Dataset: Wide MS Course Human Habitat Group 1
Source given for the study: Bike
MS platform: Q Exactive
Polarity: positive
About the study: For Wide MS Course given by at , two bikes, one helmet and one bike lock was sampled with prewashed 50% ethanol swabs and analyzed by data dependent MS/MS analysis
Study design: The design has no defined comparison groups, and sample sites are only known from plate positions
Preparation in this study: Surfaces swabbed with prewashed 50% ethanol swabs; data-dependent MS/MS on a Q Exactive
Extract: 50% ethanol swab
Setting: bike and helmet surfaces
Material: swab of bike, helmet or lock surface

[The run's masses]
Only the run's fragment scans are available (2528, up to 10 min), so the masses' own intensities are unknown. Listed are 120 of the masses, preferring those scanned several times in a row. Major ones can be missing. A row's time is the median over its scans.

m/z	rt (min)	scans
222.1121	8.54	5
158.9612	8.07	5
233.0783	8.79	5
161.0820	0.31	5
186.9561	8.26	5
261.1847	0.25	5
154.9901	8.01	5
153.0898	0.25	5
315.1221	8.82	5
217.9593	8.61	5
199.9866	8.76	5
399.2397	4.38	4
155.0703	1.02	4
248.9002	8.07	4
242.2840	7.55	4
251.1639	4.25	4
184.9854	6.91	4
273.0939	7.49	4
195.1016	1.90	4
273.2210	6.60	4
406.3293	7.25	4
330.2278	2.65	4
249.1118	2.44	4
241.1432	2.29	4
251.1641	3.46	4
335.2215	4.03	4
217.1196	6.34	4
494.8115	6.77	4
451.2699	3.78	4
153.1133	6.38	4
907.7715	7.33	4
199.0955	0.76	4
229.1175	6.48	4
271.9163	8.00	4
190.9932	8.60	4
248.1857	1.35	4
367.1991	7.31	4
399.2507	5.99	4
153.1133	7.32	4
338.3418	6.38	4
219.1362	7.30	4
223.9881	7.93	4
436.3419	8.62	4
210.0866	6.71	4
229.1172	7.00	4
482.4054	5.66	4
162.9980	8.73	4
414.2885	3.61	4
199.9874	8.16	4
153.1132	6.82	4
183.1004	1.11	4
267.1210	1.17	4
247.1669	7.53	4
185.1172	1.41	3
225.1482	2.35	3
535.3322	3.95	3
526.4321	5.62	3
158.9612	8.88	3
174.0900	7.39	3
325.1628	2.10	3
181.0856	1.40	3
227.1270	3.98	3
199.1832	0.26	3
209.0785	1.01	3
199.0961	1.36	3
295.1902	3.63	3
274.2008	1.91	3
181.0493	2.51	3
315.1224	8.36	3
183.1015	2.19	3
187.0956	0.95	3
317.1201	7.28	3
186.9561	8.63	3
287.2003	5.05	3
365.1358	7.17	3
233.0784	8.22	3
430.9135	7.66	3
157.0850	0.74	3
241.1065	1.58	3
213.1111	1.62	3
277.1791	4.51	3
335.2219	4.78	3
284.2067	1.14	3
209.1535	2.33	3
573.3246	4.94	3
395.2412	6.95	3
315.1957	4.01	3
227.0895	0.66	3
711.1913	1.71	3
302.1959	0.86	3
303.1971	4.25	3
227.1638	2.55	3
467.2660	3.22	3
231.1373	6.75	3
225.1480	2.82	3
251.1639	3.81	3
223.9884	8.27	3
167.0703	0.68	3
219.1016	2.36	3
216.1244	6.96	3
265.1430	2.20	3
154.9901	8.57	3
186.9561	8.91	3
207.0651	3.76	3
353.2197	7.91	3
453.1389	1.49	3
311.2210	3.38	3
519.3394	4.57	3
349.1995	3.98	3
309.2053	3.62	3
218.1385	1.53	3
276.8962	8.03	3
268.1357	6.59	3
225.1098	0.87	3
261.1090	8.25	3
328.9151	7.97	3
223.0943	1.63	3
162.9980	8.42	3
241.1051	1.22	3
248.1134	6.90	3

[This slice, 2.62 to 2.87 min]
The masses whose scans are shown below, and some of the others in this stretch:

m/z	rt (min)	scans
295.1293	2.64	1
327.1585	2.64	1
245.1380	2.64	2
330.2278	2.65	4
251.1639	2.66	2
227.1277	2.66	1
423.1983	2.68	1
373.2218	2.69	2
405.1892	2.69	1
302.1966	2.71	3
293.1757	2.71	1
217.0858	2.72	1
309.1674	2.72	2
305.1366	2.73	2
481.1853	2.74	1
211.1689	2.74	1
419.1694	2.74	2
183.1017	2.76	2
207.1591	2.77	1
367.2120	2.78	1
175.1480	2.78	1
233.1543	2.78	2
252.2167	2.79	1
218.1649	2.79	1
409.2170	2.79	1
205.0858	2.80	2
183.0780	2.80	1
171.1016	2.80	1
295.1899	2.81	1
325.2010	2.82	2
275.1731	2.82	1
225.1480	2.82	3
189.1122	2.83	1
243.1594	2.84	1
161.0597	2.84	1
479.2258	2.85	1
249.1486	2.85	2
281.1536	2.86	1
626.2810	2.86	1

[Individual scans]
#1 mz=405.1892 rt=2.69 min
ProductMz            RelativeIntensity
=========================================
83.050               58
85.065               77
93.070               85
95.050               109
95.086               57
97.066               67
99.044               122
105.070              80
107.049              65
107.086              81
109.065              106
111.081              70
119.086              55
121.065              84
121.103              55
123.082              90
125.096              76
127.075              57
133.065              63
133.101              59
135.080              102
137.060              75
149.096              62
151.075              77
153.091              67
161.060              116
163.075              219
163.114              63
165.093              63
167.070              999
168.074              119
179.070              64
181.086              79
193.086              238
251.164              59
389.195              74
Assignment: Tentative composition C22H29O7+. Confidence 0.57.
Peaks:
- 83.050 C5H7O+
- 85.065 C5H9O+
- 93.070 C7H9+
- 95.050 C6H7O+
- 95.086 C7H11+
- 99.044 C5H7O2+
- 105.070 C8H9+
- 107.049 C7H7O+
- 107.086 C8H11+
- 109.065 C7H9O+
- 111.081 C7H11O+
- 119.086 C9H11+
- 121.065 C8H9O+
- 127.075 C7H11O2+
- 133.065 C9H9O+
- 137.060 C8H9O2+
- 151.075 C9H11O2+
- 153.091 C9H13O2+
- 161.060 C10H9O2+
- 163.075 C10H11O2+
- 167.070 C9H11O3+
- 179.070 C10H11O3+
- 181.086 C10H13O3+
- 193.086 C11H13O3+
- 251.164 C15H23O3+ (loss of C7H6O4)

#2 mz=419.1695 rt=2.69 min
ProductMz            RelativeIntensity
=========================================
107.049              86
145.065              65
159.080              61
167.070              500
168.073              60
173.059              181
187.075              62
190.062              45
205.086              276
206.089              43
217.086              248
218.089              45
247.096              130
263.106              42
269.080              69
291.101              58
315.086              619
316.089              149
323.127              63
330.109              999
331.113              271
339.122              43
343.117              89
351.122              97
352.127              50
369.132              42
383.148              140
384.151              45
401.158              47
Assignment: [M+H]+ of C22H26O8; probably syringaresinol, COc1cc(C2OCC3C(c4cc(OC)c(O)c(OC)c4)OCC23)cc(OC)c1O or a near isomer. Confidence 0.80.
Structure candidates for C22H26O8 [M+H]+, most likely first:
- syringaresinol, COc1cc(C2OCC3C(c4cc(OC)c(O)c(OC)c4)OCC23)cc(OC)c1O (47%)
- something else (53%)
Peaks:
- 107.049 C7H7O+
- 145.065 C10H9O+
- 159.080 C11H11O+
- 167.070 C9H11O3+
- 173.059 C11H9O2+
- 187.075 C12H11O2+
- 205.086 C12H13O3+
- 217.086 C13H13O3+
- 247.096 C14H15O4+ (loss of C8H12O4)
- 269.080 C16H13O4+ (loss of C6H14O4)
- 315.086 C17H15O6+ (loss of C5H12O2)
- 330.109 C18H18O6+•
- 343.117 C19H19O6+ (loss of C3H8O2)
- 351.122 C21H19O5+
- 383.148 C22H23O6+ (loss of 2 H2O)
- 401.158 C22H25O7+ (loss of H2O)

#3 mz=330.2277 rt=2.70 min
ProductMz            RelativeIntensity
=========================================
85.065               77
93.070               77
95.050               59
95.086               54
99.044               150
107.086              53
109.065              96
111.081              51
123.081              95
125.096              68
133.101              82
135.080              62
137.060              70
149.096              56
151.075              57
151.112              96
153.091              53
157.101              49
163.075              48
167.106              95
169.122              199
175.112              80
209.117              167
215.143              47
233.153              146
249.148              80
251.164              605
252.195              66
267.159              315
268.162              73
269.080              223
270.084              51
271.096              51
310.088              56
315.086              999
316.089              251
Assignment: Tentative composition C17H32NO5+. A better scan would help confirm this.

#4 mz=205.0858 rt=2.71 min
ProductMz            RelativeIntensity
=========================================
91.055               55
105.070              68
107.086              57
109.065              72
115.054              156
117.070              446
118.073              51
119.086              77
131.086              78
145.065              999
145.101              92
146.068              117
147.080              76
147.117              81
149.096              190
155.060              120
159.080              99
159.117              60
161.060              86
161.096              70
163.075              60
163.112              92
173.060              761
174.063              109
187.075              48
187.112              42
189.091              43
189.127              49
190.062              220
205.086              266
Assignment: The ion is C12H13O3+. Confidence 1.00.
Peaks:
- 91.055 C7H7+ (loss of C5H6O3)
- 105.070 C8H9+ (loss of C4H4O3)
- 107.086 C8H11+ (loss of C4H2O3)
- 109.065 C7H9O+ (loss of C5H4O2)
- 115.054 C9H7+ (loss of C3H6O3)
- 117.070 C9H9+ (loss of C3H4O3)
- 119.086 C9H11+ (loss of C3H2O3)
- 131.086 C10H11+ (loss of C2H2O3)
- 145.065 C10H9O+ (loss of C2H4O2)
- 147.080 C10H11O+ (loss of C2H2O2)
- 159.080 C11H11O+ (loss of CH2O2)
- 161.060 C10H9O2+ (loss of C2H4O)
- 161.096 C11H13O+ (loss of CO2)
- 163.075 C10H11O2+ (loss of C2H2O)
- 173.060 C11H9O2+ (loss of CH4O)
- 187.075 C12H11O2+ (loss of H2O)
- 190.062 C11H10O3+•
- 205.086 precursor

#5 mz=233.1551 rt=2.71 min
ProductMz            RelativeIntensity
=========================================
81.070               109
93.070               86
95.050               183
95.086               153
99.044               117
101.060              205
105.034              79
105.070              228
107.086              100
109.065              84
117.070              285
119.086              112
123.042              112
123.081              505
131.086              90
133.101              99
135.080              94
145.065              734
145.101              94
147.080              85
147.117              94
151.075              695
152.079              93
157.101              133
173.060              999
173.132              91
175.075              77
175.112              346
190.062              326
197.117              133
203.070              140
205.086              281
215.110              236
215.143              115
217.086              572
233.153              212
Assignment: Fragments with one fitting formula: 173.132 C13H17+, 157.101 C12H13+, 147.117 C11H15+, 145.101 C11H13+, 131.086 C10H11+, 119.086 C9H11+, 117.070 C9H9+, 109.065 C7H9O+, 107.086 C8H11+, 105.070 C8H9+, 101.060 C5H9O2+, 99.044 C5H7O2+, 95.086 C7H11+, 95.050 C6H7O+, 93.070 C7H9+, 81.070 C6H9+.

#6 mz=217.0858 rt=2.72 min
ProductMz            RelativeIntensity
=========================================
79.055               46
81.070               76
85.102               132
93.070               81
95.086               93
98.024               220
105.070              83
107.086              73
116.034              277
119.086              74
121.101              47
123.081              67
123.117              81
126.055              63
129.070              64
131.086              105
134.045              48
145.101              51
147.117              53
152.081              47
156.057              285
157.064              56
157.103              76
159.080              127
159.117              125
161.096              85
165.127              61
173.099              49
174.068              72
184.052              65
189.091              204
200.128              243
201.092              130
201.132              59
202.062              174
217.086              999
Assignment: Tentative composition C13H13O3+.

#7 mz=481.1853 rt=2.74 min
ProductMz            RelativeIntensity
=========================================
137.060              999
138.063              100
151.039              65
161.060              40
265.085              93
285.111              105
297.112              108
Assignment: Ion C27H29O8+, likely [M+H]+ of C27H28O8; structure open. Confidence 0.76.
Peaks:
- 137.060 C8H9O2+
- 151.039 C8H7O3+
- 161.060 C10H9O2+
- 265.085 C17H13O3+
- 285.111 C17H17O4+ (loss of C10H12O4)
- 297.112 C18H17O4+ (loss of C9H12O4)

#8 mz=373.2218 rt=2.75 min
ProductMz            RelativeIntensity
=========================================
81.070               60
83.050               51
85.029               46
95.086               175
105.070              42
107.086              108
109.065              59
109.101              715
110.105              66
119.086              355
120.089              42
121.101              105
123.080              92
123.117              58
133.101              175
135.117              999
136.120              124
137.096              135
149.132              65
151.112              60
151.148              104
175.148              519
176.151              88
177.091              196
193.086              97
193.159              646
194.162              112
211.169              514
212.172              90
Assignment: Ion C19H33O7+, likely [M+H]+ of C19H32O7; structure open. Confidence 0.98. Class: Fatty Acyls.
Structure candidates for C19H32O7 [M+H]+, most likely first:
- CC1=CC(=O)CC(C)(C)C1CCC(C)OC1OC(CO)C(O)C(O)C1O (12%)
- something else (88%)
Peaks:
- 81.070 C6H9+
- 83.050 C5H7O+
- 85.029 C4H5O2+
- 95.086 C7H11+
- 105.070 C8H9+
- 107.086 C8H11+
- 109.065 C7H9O+
- 109.101 C8H13+
- 119.086 C9H11+
- 123.117 C9H15+
- 135.117 C10H15+
- 137.096 C9H13O+
- 149.132 C11H17+
- 151.112 C10H15O+
- 151.148 C11H19+
- 175.148 C13H19+ (loss of C6H14O7)
- 177.091 C11H13O2+
- 193.086 C11H13O3+
- 193.159 C13H21O+ (loss of C6H12O6)
- 211.169 C13H23O2+ (loss of C6H10O5)

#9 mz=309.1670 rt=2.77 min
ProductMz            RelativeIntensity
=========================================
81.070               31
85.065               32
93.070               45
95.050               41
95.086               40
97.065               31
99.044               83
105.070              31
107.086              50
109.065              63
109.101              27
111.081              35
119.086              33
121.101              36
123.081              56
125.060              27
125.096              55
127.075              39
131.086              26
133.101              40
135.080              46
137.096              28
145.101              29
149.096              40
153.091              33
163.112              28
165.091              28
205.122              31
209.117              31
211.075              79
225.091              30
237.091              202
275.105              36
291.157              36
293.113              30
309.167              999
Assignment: Neutral losses: H2O to 291.157. Fragments with one fitting formula: 145.101 C11H13+, 137.096 C9H13O+, 131.086 C10H11+, 127.075 C7H11O2+, 125.060 C7H9O2+, 119.086 C9H11+, 111.081 C7H11O+, 109.101 C8H13+, 109.065 C7H9O+, 107.086 C8H11+, 105.070 C8H9+, 99.044 C5H7O2+, 97.065 C6H9O+, 95.086 C7H11+, 95.050 C6H7O+, 93.070 C7H9+, 85.065 C5H9O+, 81.070 C6H9+.

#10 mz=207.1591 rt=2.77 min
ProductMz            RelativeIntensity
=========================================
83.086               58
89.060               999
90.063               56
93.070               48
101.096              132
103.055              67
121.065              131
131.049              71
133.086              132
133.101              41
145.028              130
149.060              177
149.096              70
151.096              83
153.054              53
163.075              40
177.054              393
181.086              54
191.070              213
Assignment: [M+H]+ of C10H22O4; probably Triethylene glycol monobutyl ether, CCCCOCCOCCOCCO or a near isomer. Confidence 0.73. Class: Organooxygen compounds.
Structure candidates for C10H22O4 [M+H]+, most likely first:
- Triethylene glycol monobutyl ether, CCCCOCCOCCOCCO (26%)
- something else (74%)
Peaks:
- 83.086 C6H11+
- 89.060 C4H9O2+ (loss of C6H14O2)
- 93.070 C7H9+
- 101.096 C6H13O+ (loss of C4H10O3)
- 151.096 C6H15O4+ (loss of C4H8)

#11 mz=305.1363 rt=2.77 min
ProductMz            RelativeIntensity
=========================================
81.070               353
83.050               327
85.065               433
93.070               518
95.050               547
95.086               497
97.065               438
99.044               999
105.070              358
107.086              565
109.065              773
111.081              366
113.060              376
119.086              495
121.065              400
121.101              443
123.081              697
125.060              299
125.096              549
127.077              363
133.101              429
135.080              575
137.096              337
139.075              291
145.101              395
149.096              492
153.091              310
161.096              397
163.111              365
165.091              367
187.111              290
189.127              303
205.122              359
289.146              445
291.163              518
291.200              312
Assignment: Fragments with one fitting formula: 145.101 C11H13+, 137.096 C9H13O+, 125.060 C7H9O2+, 121.065 C8H9O+, 119.086 C9H11+, 113.060 C6H9O2+, 111.081 C7H11O+, 109.065 C7H9O+, 107.086 C8H11+, 105.070 C8H9+, 99.044 C5H7O2+, 97.065 C6H9O+, 95.086 C7H11+, 95.050 C6H7O+, 93.070 C7H9+, 85.065 C5H9O+, 83.050 C5H7O+, 81.070 C6H9+.

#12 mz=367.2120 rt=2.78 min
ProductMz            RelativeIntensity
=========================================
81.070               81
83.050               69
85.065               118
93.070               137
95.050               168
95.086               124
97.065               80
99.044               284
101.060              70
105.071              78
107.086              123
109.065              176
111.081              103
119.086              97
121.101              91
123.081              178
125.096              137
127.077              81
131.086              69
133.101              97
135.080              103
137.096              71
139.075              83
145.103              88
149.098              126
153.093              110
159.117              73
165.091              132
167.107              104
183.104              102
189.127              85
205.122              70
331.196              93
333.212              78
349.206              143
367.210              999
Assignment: Tentative composition C20H31O6+. Confidence 0.67.
Peaks:
- 81.070 C6H9+
- 83.050 C5H7O+
- 85.065 C5H9O+
- 93.070 C7H9+
- 95.050 C6H7O+
- 95.086 C7H11+
- 97.065 C6H9O+
- 99.044 C5H7O2+
- 101.060 C5H9O2+
- 107.086 C8H11+
- 109.065 C7H9O+
- 111.081 C7H11O+
- 119.086 C9H11+
- 131.086 C10H11+
- 137.096 C9H13O+
- 139.075 C8H11O2+
- 159.117 C12H15+
- 165.091 C10H13O2+
- 167.107 C10H15O2+
- 189.127 C13H17O+ (loss of C7H14O5)
- 205.122 C13H17O2+ (loss of C7H14O4)
- 367.210 precursor

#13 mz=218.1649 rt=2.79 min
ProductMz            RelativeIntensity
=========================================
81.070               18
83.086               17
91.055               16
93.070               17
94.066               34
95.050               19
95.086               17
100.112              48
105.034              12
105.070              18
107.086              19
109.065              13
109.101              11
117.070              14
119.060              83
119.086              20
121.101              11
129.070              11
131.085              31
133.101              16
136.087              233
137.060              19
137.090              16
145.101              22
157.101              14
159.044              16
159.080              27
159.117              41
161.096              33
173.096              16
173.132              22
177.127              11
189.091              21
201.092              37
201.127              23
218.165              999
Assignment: Tentatively 2-cyclohexyl-1-phenylguanidine, NC(=NC1CCCCC1)Nc1ccccc1 or a related isomer (C13H19N3, [M+H]+). Confidence 0.51.
Structure candidates for C13H19N3 [M+H]+, most likely first:
- 2-cyclohexyl-1-phenylguanidine, NC(=NC1CCCCC1)Nc1ccccc1 (35%)
- something else (65%)
Peaks:
- 81.070 C6H9+ (loss of C7H11N3)
- 83.086 C6H11+ (loss of C7H9N3)
- 91.055 C7H7+ (loss of C6H13N3)
- 93.070 C7H9+ (loss of C6H11N3)
- 94.066 C6H8N+ (loss of C7H12N2)
- 95.086 C7H11+ (loss of C6H9N3)
- 100.112 C6H14N+ (loss of C7H6N2)
- 105.070 C8H9+ (loss of C5H11N3)
- 107.086 C8H11+ (loss of C5H9N3)
- 109.101 C8H13+ (loss of C5H7N3)
- 117.070 C9H9+ (loss of C4H11N3)
- 119.060 C7H7N2+ (loss of C6H13N)
- 119.086 C9H11+ (loss of C4H9N3)
- 129.070 C10H9+ (loss of C3H11N3)
- 131.085 C10H11+ (loss of C3H9N3)
- 136.087 C7H10N3+ (loss of C6H10)
- 145.101 C11H13+ (loss of C2H7N3)
- 157.101 C12H13+ (loss of CH7N3)
- 159.117 C12H15+ (loss of CH5N3)
- 218.165 precursor

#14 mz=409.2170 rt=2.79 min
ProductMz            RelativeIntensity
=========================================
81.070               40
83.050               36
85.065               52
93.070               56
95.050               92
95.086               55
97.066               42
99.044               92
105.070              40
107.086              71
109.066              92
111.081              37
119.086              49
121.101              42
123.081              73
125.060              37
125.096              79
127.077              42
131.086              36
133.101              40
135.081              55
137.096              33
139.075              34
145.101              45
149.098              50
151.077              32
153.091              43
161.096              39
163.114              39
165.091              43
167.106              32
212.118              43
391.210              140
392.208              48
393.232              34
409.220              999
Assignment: Ion C20H34NaO7+, likely [M+Na]+ of C20H34O7; structure open. Confidence 0.85.
Peaks:
- 81.070 C6H9+
- 85.065 C5H9O+
- 93.070 C7H9+
- 95.050 C6H7O+
- 95.086 C7H11+
- 99.044 C5H7O2+
- 105.070 C8H9+
- 107.086 C8H11+
- 111.081 C7H11O+
- 119.086 C9H11+
- 125.060 C7H9O2+
- 131.086 C10H11+
- 137.096 C9H13O+
- 139.075 C8H11O2+
- 145.101 C11H13+
- 153.091 C9H13O2+
- 161.096 C11H13O+
- 165.091 C10H13O2+
- 167.106 C10H15O2+
- 391.210 C20H32NaO6+ (loss of H2O)
- 409.220 precursor

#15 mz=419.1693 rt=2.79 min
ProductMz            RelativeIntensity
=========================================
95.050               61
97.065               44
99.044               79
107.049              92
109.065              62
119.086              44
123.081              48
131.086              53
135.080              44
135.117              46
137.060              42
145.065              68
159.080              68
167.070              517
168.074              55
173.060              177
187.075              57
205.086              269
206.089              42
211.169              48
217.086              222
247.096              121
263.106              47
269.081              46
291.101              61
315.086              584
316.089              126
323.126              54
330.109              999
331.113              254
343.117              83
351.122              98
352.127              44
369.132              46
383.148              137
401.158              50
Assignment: [M+H]+ of C22H26O8; probably syringaresinol, COc1cc(C2OCC3C(c4cc(OC)c(O)c(OC)c4)OCC23)cc(OC)c1O or a near isomer. Confidence 0.79.
Structure candidates for C22H26O8 [M+H]+, most likely first:
- syringaresinol, COc1cc(C2OCC3C(c4cc(OC)c(O)c(OC)c4)OCC23)cc(OC)c1O (46%)
- something else (54%)
Peaks:
- 95.050 C6H7O+
- 97.065 C6H9O+
- 99.044 C5H7O2+
- 107.049 C7H7O+
- 109.065 C7H9O+
- 119.086 C9H11+
- 131.086 C10H11+
- 135.117 C10H15+
- 137.060 C8H9O2+
- 145.065 C10H9O+
- 159.080 C11H11O+
- 167.070 C9H11O3+
- 173.060 C11H9O2+
- 187.075 C12H11O2+
- 205.086 C12H13O3+
- 217.086 C13H13O3+
- 247.096 C14H15O4+ (loss of C8H12O4)
- 269.081 C16H13O4+ (loss of C6H14O4)
- 315.086 C17H15O6+ (loss of C5H12O2)
- 330.109 C18H18O6+•
- 343.117 C19H19O6+ (loss of C3H8O2)
- 351.122 C21H19O5+
- 369.132 C21H21O6+
- 383.148 C22H23O6+ (loss of 2 H2O)

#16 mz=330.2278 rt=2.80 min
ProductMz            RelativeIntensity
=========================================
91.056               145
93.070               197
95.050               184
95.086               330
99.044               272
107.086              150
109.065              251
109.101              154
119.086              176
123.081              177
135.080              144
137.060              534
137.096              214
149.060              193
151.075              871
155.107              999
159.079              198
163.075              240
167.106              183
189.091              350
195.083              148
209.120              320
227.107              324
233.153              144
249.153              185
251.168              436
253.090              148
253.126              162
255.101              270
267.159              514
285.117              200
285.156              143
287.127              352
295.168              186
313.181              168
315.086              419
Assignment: Tentative composition C17H32NO5+. A better scan would help confirm this. Confidence 0.75.
Peaks:
- 93.070 C7H9+
- 95.050 C6H7O+
- 95.086 C7H11+
- 99.044 C5H7O2+
- 107.086 C8H11+
- 109.065 C7H9O+
- 109.101 C8H13+
- 119.086 C9H11+
- 137.060 C8H9O2+
- 137.096 C9H13O+ (loss of C8H19NO4)
- 149.060 C9H9O2+
- 151.075 C9H11O2+
- 155.107 C9H15O2+ (loss of C8H17NO3)
- 163.075 C10H11O2+
- 167.106 C10H15O2+ (loss of C7H17NO3)
- 233.153 C15H21O2+
- 267.159 C15H23O4+

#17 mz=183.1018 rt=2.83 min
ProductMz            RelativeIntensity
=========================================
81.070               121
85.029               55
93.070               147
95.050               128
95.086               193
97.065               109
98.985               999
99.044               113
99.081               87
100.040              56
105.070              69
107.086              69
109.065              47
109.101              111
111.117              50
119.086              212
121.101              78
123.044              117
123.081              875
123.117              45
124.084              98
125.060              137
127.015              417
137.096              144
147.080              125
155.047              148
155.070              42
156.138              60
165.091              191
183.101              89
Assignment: Ion C10H15O3+, likely [M+H]+ of C10H14O3; structure open. Confidence 0.76.
Peaks:
- 81.070 C6H9+ (loss of C4H6O3)
- 85.029 C4H5O2+ (loss of C6H10O)
- 93.070 C7H9+ (loss of C3H6O3)
- 95.050 C6H7O+ (loss of C4H8O2)
- 95.086 C7H11+ (loss of C3H4O3)
- 97.065 C6H9O+ (loss of C4H6O2)
- 99.044 C5H7O2+ (loss of C5H8O)
- 99.081 C6H11O+ (loss of C4H4O2)
- 105.070 C8H9+ (loss of C2H6O3)
- 107.086 C8H11+ (loss of C2H4O3)
- 109.065 C7H9O+ (loss of C3H6O2)
- 109.101 C8H13+ (loss of C2H2O3)
- 111.117 C8H15+ (loss of C2O3)
- 119.086 C9H11+ (loss of CH2O2 + H2O)
- 123.044 C7H7O2+ (loss of C3H8O)
- 125.060 C7H9O2+ (loss of C3H6O)
- 137.096 C9H13O+ (loss of CH2O2)
- 147.080 C10H11O+ (loss of 2 H2O)
- 155.070 C8H11O3+ (loss of C2H4)
- 165.091 C10H13O2+ (loss of H2O)
- 183.101 precursor

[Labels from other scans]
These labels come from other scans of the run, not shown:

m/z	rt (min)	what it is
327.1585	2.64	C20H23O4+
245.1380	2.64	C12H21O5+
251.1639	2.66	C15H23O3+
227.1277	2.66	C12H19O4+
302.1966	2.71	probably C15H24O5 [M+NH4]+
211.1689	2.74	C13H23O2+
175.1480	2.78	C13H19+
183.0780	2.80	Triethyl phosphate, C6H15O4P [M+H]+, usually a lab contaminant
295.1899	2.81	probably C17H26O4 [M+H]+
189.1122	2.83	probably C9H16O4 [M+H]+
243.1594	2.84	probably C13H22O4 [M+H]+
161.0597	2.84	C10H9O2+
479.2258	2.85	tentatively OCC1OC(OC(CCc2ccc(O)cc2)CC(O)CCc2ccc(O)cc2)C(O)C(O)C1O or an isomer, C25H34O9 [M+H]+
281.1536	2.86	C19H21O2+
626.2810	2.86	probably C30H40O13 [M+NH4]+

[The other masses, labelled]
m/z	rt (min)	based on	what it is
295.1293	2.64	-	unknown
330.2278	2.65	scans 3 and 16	tentatively C17H32NO5+
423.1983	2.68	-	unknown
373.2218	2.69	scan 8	probably C19H32O7 [M+H]+
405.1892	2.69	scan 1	tentatively C22H29O7+
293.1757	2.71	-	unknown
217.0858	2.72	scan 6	tentatively C13H13O3+
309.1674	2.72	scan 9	unknown
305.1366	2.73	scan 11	unknown
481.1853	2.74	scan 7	probably C27H28O8 [M+H]+
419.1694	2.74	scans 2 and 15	likely syringaresinol or an isomer, C22H26O8 [M+H]+
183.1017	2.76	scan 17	probably C10H14O3 [M+H]+
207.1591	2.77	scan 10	likely Triethylene glycol monobutyl ether or an isomer, C10H22O4 [M+H]+, usually a lab contaminant
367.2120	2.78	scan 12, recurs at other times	tentatively C20H31O6+ (perhaps background, or a peak's tail)
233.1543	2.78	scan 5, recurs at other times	unknown (perhaps background, or a peak's tail)
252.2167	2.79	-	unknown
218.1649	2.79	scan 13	tentatively 2-cyclohexyl-1-phenylguanidine or an isomer, C13H19N3 [M+H]+
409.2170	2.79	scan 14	probably C20H34O7 [M+Na]+
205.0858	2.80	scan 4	C12H13O3+
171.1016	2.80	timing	probably [M+H-H2O]+ of the molecule that gives 189.1122 (C9H16O4)
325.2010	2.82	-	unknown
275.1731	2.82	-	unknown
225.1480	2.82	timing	probably [M+H-H2O]+ of the molecule that gives 243.1594 (C13H22O4)
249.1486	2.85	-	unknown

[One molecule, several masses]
- At 2.83 min, 2 masses probably come from one molecule, C9H16O4: 189.1122 [M+H]+ and 171.1016 [M+H-H2O]+.
- At 2.84 min, 2 masses probably come from one molecule, C13H22O4: 243.1594 [M+H]+ and 225.1480 [M+H-H2O]+.